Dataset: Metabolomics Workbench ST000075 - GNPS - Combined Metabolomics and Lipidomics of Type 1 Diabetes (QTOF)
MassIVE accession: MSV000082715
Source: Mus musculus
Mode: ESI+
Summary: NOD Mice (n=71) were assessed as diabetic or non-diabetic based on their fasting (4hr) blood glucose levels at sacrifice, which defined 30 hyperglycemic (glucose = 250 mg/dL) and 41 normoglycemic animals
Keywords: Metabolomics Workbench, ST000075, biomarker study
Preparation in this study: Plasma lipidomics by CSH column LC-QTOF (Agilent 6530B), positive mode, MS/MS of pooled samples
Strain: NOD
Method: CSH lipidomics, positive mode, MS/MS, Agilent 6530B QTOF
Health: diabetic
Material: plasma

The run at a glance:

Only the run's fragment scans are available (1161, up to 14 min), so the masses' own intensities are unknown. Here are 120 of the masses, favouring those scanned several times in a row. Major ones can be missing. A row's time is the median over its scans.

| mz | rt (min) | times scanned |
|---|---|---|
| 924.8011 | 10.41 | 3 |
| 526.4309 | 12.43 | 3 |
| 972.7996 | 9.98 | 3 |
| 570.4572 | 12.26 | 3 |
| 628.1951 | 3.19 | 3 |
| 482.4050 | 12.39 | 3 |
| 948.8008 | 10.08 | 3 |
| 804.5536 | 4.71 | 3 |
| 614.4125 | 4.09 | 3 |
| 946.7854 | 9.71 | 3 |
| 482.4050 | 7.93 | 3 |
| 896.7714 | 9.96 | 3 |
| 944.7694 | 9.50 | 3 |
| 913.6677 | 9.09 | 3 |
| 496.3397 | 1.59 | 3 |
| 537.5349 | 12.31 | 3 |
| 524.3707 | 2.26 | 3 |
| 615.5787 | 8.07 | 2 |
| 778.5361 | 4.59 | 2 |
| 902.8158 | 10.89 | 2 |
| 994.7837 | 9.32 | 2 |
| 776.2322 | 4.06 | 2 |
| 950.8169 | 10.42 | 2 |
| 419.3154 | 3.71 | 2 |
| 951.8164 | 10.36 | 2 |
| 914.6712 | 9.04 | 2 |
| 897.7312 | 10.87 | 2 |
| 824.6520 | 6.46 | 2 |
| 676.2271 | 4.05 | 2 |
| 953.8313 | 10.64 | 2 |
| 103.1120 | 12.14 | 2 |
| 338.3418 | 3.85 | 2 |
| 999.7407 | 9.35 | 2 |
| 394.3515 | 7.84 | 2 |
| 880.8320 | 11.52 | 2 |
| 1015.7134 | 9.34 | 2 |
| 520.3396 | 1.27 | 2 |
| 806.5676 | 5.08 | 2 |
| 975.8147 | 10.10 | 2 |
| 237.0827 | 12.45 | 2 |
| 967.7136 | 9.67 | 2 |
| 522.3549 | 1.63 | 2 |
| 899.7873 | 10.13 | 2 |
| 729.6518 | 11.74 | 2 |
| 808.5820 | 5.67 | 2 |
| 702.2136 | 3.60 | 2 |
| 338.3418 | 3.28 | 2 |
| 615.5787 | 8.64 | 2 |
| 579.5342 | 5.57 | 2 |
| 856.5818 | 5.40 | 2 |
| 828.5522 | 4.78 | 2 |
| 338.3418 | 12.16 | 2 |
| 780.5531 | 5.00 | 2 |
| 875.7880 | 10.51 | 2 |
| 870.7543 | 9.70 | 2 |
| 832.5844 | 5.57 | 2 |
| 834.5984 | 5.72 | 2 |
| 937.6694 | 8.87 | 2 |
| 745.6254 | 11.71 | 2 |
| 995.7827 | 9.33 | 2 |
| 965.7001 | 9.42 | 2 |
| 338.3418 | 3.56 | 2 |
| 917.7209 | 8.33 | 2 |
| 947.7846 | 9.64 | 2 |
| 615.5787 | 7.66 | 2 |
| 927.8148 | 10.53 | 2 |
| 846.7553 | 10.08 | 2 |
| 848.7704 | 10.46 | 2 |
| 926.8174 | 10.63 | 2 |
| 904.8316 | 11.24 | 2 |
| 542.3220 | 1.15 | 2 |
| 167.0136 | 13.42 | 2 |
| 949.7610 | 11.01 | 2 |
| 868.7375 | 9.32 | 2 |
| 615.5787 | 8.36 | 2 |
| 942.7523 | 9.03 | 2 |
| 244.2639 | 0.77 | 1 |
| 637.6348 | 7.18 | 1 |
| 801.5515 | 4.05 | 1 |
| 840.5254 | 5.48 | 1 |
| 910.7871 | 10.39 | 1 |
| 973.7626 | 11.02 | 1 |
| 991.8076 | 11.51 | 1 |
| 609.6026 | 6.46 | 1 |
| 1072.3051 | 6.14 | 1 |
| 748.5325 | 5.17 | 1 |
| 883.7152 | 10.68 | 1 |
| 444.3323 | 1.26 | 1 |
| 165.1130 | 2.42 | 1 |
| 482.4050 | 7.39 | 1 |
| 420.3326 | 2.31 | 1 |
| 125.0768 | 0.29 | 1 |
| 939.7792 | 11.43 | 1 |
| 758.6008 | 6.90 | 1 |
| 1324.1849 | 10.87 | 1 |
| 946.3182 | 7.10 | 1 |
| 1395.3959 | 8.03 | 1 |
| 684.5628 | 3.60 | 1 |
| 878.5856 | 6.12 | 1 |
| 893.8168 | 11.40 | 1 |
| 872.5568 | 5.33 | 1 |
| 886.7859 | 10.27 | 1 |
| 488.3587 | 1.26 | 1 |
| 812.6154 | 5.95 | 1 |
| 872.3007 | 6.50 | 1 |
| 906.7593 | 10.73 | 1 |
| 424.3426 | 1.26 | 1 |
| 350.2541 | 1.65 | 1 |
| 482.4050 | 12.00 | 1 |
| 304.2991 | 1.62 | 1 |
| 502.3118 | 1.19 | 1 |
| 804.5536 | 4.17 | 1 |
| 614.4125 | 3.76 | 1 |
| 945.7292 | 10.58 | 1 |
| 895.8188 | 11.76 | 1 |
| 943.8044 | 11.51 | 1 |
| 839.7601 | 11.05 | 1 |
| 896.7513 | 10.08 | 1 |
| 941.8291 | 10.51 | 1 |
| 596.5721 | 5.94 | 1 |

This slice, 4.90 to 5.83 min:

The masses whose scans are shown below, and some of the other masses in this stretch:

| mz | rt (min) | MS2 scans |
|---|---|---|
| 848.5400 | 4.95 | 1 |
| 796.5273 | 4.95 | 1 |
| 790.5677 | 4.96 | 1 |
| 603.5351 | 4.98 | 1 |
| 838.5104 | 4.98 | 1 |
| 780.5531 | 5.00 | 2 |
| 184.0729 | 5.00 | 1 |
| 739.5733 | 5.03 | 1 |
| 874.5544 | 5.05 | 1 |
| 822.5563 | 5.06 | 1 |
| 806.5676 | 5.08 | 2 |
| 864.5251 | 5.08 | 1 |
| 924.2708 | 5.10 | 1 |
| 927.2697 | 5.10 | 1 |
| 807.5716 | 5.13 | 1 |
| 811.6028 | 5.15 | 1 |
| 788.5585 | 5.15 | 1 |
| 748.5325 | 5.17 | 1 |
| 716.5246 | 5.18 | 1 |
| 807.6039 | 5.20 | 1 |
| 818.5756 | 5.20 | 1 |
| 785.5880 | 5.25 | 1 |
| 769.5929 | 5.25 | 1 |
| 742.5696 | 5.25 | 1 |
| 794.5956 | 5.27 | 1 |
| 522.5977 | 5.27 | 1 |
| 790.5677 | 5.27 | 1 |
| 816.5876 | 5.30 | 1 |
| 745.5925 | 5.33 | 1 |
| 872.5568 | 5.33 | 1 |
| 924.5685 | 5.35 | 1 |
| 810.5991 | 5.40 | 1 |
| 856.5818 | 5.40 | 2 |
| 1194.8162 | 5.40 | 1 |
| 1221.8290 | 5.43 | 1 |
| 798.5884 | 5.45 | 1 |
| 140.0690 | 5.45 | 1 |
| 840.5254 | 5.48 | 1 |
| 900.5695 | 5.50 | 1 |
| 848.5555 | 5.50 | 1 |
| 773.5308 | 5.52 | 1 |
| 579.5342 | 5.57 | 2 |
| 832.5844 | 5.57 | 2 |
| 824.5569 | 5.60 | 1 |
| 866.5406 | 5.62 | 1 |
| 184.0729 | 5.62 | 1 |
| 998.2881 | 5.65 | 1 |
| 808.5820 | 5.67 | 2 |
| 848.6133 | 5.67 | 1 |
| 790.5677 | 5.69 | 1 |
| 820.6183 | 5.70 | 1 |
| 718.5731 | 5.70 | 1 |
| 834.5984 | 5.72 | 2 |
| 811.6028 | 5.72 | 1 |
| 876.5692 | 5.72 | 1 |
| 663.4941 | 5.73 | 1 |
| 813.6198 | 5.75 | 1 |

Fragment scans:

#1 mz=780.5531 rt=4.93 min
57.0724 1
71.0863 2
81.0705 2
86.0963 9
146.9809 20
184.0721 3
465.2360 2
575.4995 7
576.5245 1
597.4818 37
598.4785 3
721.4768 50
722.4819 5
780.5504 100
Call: Ion formula C42H80NNaO8P+; adduct and structure open. Class: Glycerophospholipids.
Peak formulas, by exact mass: m/z 780.5504 C42H80NNaO8P+ (precursor); m/z 721.4768 C39H71NaO8P+ (loss of C3H9N); m/z 575.4995 C35H68NaO4+; m/z 465.2360 C23H39NaO6P+; m/z 146.9809 C2H5NaO4P+; m/z 86.0963 C5H12N+

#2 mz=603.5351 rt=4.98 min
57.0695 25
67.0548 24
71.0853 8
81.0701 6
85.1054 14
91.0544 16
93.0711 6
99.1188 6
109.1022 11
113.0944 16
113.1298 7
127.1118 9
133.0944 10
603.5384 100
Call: Fragments with one fitting formula: 127.1118 C8H15O+, 91.0544 C7H7+, 81.0701 C6H9+, 71.0853 C5H11+, 67.0548 C5H7+, 57.0695 C4H9+. Possible markers: 91.0544 (benzyl or tropylium).

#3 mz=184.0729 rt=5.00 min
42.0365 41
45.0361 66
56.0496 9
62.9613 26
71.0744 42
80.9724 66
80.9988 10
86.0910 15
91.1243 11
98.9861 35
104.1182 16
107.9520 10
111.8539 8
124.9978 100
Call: Ion formula C5H15NO4P+; adduct and structure open. Some main peaks are unassigned, so the spectrum may be mixed.

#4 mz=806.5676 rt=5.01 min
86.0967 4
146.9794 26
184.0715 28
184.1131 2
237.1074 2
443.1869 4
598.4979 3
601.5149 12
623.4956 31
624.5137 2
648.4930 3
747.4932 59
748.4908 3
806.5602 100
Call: Losses from the precursor: C3H9N to 747.4932. Fragments with one fitting formula: 86.0967 C5H12N+.

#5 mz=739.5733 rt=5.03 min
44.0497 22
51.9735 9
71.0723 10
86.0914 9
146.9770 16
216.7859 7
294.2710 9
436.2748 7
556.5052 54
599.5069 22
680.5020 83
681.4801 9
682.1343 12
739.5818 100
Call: Losses from the precursor: C3H9N to 680.5020. Fragments with one fitting formula: 44.0497 C2H6N+.

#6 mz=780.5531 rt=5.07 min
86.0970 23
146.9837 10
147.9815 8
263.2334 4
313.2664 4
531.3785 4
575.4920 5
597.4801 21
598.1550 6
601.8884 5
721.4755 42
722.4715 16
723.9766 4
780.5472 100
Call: Ion formula probably C42H80NNaO8P+. Class: Glycerophospholipids.
Peak formulas, by exact mass: m/z 780.5472 C42H80NNaO8P+ (precursor); m/z 722.4715 C38H70NNaO8P+ (loss of C4H10); m/z 721.4755 C39H71NaO8P+ (loss of C3H9N); m/z 263.2334 C16H32NaO+; m/z 146.9837 C4H4O4P+; m/z 86.0970 C5H12N+

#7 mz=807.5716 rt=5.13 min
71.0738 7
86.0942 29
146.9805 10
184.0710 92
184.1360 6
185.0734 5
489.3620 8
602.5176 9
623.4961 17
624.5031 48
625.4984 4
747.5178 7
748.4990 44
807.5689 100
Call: Ion formula probably C44H82NNaO8P+. Class: Glycerophospholipids. The selected precursor is its M+1 isotope peak.

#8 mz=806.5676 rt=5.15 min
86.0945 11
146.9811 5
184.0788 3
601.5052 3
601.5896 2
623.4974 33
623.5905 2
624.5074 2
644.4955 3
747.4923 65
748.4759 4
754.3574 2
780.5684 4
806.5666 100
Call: Probably PC 36:3, C44H82NO8P, as [M+Na]+.
Peak formulas, by exact mass: m/z 806.5666 C44H82NNaO8P+ (precursor); m/z 747.4923 C41H73NaO8P+ (loss of C3H9N); m/z 146.9811 C2H5NaO4P+

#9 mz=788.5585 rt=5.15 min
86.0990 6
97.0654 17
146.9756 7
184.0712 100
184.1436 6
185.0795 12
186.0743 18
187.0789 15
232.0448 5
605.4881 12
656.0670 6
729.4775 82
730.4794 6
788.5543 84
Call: Ion formula probably C44H80NNaO7P+. This ion alone may not settle the call.
Peak formulas, by exact mass: m/z 788.5543 C44H80NNaO7P+ (precursor); m/z 97.0654 C6H9O+

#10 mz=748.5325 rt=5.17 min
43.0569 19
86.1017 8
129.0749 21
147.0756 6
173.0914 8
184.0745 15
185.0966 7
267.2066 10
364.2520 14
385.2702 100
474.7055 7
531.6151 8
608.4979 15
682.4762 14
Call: Fragments with one fitting formula: 173.0914 C7H13N2O3+, 147.0756 C5H11N2O3+.

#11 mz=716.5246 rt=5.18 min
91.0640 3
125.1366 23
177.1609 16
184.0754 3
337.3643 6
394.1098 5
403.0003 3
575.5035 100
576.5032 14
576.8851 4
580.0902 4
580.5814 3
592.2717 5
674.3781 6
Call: phosphatidylethanolamine; PE 34:2; C39H74NO8P; [M+H]+.
Peak formulas, by exact mass: m/z 575.5035 C37H67O4+

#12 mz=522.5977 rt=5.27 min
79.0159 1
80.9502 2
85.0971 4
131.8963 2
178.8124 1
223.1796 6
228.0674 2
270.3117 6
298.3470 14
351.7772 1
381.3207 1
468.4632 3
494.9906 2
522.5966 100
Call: Ion formula C36H76N+; adduct and structure open.

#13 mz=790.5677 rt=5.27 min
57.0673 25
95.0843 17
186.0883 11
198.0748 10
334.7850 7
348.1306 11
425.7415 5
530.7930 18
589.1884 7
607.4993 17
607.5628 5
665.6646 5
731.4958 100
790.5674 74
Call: A weak lead: PC O-36:4, C44H82NO7P, [M+Na]+. This scan alone may not settle the call.
Peak formulas, by exact mass: m/z 790.5674 C44H82NNaO7P+ (precursor); m/z 731.4958 C41H73NaO7P+ (loss of C3H9N)

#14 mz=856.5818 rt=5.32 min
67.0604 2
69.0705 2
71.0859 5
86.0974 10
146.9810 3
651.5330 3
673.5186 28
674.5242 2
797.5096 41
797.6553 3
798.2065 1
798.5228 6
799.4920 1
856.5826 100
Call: C48H84NNaO8P+; most likely C48H84NO8P as [M+Na]+. No structure assigned. Class: Glycerophospholipids.
Peak formulas, by exact mass: m/z 856.5826 C48H84NNaO8P+ (precursor); m/z 797.5096 C45H75NaO8P+ (loss of C3H9N); m/z 146.9810 C2H5NaO4P+; m/z 71.0859 C5H11+; m/z 69.0705 C5H9+

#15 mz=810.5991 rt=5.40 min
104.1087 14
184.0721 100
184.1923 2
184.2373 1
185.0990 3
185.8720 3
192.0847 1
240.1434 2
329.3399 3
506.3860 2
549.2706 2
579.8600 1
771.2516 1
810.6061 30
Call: Level 3: PC 38:4 | C46H84NO8P | [M+H]+.

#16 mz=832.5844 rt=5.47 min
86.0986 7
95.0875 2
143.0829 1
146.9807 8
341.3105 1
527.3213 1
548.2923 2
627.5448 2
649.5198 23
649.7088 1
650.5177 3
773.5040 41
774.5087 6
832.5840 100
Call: Ion formula probably C46H84NNaO8P+. This scan alone may not settle the call.

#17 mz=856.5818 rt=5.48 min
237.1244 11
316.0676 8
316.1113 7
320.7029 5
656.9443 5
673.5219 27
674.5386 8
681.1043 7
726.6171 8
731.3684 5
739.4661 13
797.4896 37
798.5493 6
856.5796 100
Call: Ion formula probably C48H84NNaO8P+. This scan alone may not settle the call.

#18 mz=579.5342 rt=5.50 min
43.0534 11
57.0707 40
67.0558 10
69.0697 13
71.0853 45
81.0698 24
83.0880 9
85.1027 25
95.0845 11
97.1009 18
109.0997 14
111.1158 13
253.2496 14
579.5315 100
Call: Ion formula probably C37H71O4+. This scan alone may not settle the call.
Peak formulas, by exact mass: m/z 579.5315 C37H71O4+ (precursor); m/z 111.1158 C8H15+; m/z 97.1009 C7H13+; m/z 95.0845 C7H11+; m/z 81.0698 C6H9+; m/z 71.0853 C5H11+; m/z 69.0697 C5H9+; m/z 57.0707 C4H9+; m/z 43.0534 C3H7+

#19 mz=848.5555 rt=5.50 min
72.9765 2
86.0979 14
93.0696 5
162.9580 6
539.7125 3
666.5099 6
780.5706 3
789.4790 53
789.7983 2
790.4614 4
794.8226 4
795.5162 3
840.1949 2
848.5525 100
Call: Losses from the precursor: C3H9N to 789.4790. Fragments with one fitting formula: 93.0696 C7H9+.

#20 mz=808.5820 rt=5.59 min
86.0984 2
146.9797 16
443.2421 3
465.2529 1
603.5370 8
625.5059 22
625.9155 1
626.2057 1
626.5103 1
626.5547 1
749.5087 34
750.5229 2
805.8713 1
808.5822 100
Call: Ion formula probably C44H84NNaO8P+. Class: Glycerophospholipids. This scan alone may not settle the call.
Peak formulas, by exact mass: m/z 808.5822 C44H84NNaO8P+ (precursor); m/z 749.5087 C41H75NaO8P+ (loss of C3H9N)

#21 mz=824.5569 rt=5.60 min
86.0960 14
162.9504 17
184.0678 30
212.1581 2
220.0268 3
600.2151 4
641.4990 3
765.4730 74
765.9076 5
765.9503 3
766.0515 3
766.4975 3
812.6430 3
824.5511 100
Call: Ion formula probably C47H80NNaO7P+. This scan alone may not settle the call.

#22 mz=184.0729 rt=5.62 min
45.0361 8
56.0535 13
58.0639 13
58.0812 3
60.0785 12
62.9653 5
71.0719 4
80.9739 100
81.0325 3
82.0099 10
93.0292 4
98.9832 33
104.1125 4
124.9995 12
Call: Ion formula C5H15NO4P+; adduct and structure open. This scan alone may not settle the call.
Peak formulas, by exact mass: m/z 124.9995 C2H6O4P+ (loss of C3H9N); m/z 98.9832 H4O4P+ (loss of C5H11N); m/z 80.9739 H2O3P+

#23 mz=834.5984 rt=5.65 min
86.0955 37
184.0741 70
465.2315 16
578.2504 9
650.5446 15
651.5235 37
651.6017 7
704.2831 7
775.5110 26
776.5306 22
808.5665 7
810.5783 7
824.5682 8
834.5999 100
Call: C48H85NO8P+; most likely C48H84NO8P as [M+H]+. No structure assigned. Class: Glycerophospholipids.
Peak formulas, by exact mass: m/z 834.5999 C48H85NO8P+ (precursor); m/z 776.5306 C45H77O8P+•; m/z 184.0741 C5H15NO4P+; m/z 86.0955 C5H12N+

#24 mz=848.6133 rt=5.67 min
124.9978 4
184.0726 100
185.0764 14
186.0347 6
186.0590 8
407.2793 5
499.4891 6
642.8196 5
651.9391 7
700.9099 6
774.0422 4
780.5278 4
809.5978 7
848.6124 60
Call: Ion formula probably C49H87NO8P+.
Peak formulas, by exact mass: m/z 848.6124 C49H87NO8P+ (precursor); m/z 499.4891 C35H63O+; m/z 407.2793 C24H39O5+; m/z 184.0726 C5H15NO4P+

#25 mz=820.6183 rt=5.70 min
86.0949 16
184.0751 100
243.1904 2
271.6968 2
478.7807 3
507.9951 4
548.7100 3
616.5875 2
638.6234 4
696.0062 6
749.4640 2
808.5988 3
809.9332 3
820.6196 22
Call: Probably PC O-40:6, C48H86NO7P, as [M+H]+.
Peak formulas, by exact mass: m/z 820.6196 C48H87NO7P+ (precursor); m/z 184.0751 C12H10NO+

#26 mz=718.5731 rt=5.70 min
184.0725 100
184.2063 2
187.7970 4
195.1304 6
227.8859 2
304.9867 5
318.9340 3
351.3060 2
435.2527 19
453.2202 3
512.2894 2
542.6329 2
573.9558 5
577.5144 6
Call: [M+H]+ of PC O-32:1, C40H80NO7P (rule-based lipid annotation).
Peak formulas, by exact mass: m/z 184.0725 C5H15NO4P+

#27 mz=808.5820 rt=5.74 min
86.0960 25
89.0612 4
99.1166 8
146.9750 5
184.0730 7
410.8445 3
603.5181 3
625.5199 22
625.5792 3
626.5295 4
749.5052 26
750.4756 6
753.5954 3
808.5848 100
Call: C44H84NNaO8P+; most likely C44H84NO8P as [M+Na]+. No structure assigned. Class: Glycerophospholipids.
Peak formulas, by exact mass: m/z 808.5848 C44H84NNaO8P+ (precursor); m/z 749.5052 C41H75NaO8P+ (loss of C3H9N); m/z 625.5199 C41H69O4+; m/z 99.1166 C7H15+; m/z 86.0960 C5H12N+

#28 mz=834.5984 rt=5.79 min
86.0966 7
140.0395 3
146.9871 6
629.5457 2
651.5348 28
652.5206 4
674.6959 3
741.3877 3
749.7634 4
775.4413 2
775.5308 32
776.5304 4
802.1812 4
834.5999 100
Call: Ion formula probably C46H86NNaO8P+. Class: Glycerophospholipids.
Peak formulas, by exact mass: m/z 834.5999 C46H86NNaO8P+ (precursor); m/z 776.5304 C43H78NaO8P+•; m/z 629.5457 C39H74NaO4+; m/z 86.0966 C5H12N+

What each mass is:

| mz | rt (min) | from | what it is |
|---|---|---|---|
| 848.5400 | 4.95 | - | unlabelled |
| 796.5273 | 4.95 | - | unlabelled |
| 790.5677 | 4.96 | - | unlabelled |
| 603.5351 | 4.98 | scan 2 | unlabelled |
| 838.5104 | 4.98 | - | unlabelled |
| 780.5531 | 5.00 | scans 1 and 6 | C42H80NNaO8P+ |
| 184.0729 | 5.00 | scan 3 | probably C5H15NO4P+ (the spectrum may be mixed) |
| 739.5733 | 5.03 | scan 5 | unlabelled |
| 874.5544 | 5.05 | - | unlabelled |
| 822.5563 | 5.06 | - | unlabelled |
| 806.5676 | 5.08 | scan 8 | likely PC 36:3, C44H82NO8P [M+Na]+ |
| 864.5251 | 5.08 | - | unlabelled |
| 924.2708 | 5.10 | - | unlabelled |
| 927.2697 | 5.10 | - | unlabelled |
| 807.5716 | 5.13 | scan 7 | perhaps an isotope peak of C44H82NNaO8P+ |
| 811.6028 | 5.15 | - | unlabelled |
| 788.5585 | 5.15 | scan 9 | tentatively C44H80NNaO7P+ |
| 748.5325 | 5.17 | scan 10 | unlabelled |
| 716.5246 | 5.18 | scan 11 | PE 34:2, C39H74NO8P [M+H]+ |
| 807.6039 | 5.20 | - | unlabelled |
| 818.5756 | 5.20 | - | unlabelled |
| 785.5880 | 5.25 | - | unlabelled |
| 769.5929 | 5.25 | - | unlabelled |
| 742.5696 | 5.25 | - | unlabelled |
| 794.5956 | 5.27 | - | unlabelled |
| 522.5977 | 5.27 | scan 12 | probably C36H76N+ |
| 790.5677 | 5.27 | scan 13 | tentatively PC O-36:4, C44H82NO7P [M+Na]+ |
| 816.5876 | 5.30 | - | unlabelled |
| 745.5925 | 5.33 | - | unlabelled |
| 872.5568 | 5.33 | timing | probably [M+K]+ of the molecule that gives 856.5818 (C48H84NO8P) |
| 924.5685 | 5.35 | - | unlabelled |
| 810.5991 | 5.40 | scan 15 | PC 38:4, C46H84NO8P [M+H]+ |
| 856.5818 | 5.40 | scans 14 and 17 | probably C48H84NO8P [M+Na]+ |
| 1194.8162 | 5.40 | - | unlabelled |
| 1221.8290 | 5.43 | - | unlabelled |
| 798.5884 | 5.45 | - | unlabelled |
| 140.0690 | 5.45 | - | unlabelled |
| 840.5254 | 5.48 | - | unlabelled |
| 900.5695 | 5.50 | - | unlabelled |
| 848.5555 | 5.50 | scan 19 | unlabelled |
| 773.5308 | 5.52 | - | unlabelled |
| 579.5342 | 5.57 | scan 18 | tentatively C37H71O4+ |
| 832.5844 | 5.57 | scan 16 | tentatively C46H84NNaO8P+ |
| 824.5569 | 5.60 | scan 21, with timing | tentatively C47H80NNaO7P+, though it may just be [M+K]+ of the molecule that gives 808.5820 (C44H84NO8P) |
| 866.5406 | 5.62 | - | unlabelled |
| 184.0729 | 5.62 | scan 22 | probably C5H15NO4P+ |
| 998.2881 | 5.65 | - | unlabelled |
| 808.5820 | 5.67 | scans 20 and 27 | probably C44H84NO8P [M+Na]+ |
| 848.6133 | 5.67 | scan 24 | tentatively C49H87NO8P+ |
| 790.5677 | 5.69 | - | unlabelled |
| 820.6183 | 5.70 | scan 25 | likely PC O-40:6, C48H86NO7P [M+H]+ |
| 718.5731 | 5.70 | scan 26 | PC O-32:1, C40H80NO7P [M+H]+ |
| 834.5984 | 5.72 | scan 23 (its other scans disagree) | probably C48H84NO8P [M+H]+ |
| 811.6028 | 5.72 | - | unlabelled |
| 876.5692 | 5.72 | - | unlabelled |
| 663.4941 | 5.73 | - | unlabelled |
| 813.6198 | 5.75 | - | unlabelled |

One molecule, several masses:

- At 5.40 min, 2 masses probably come from one molecule, C48H84NO8P: 856.5818 [M+Na]+ and 872.5568 [M+K]+.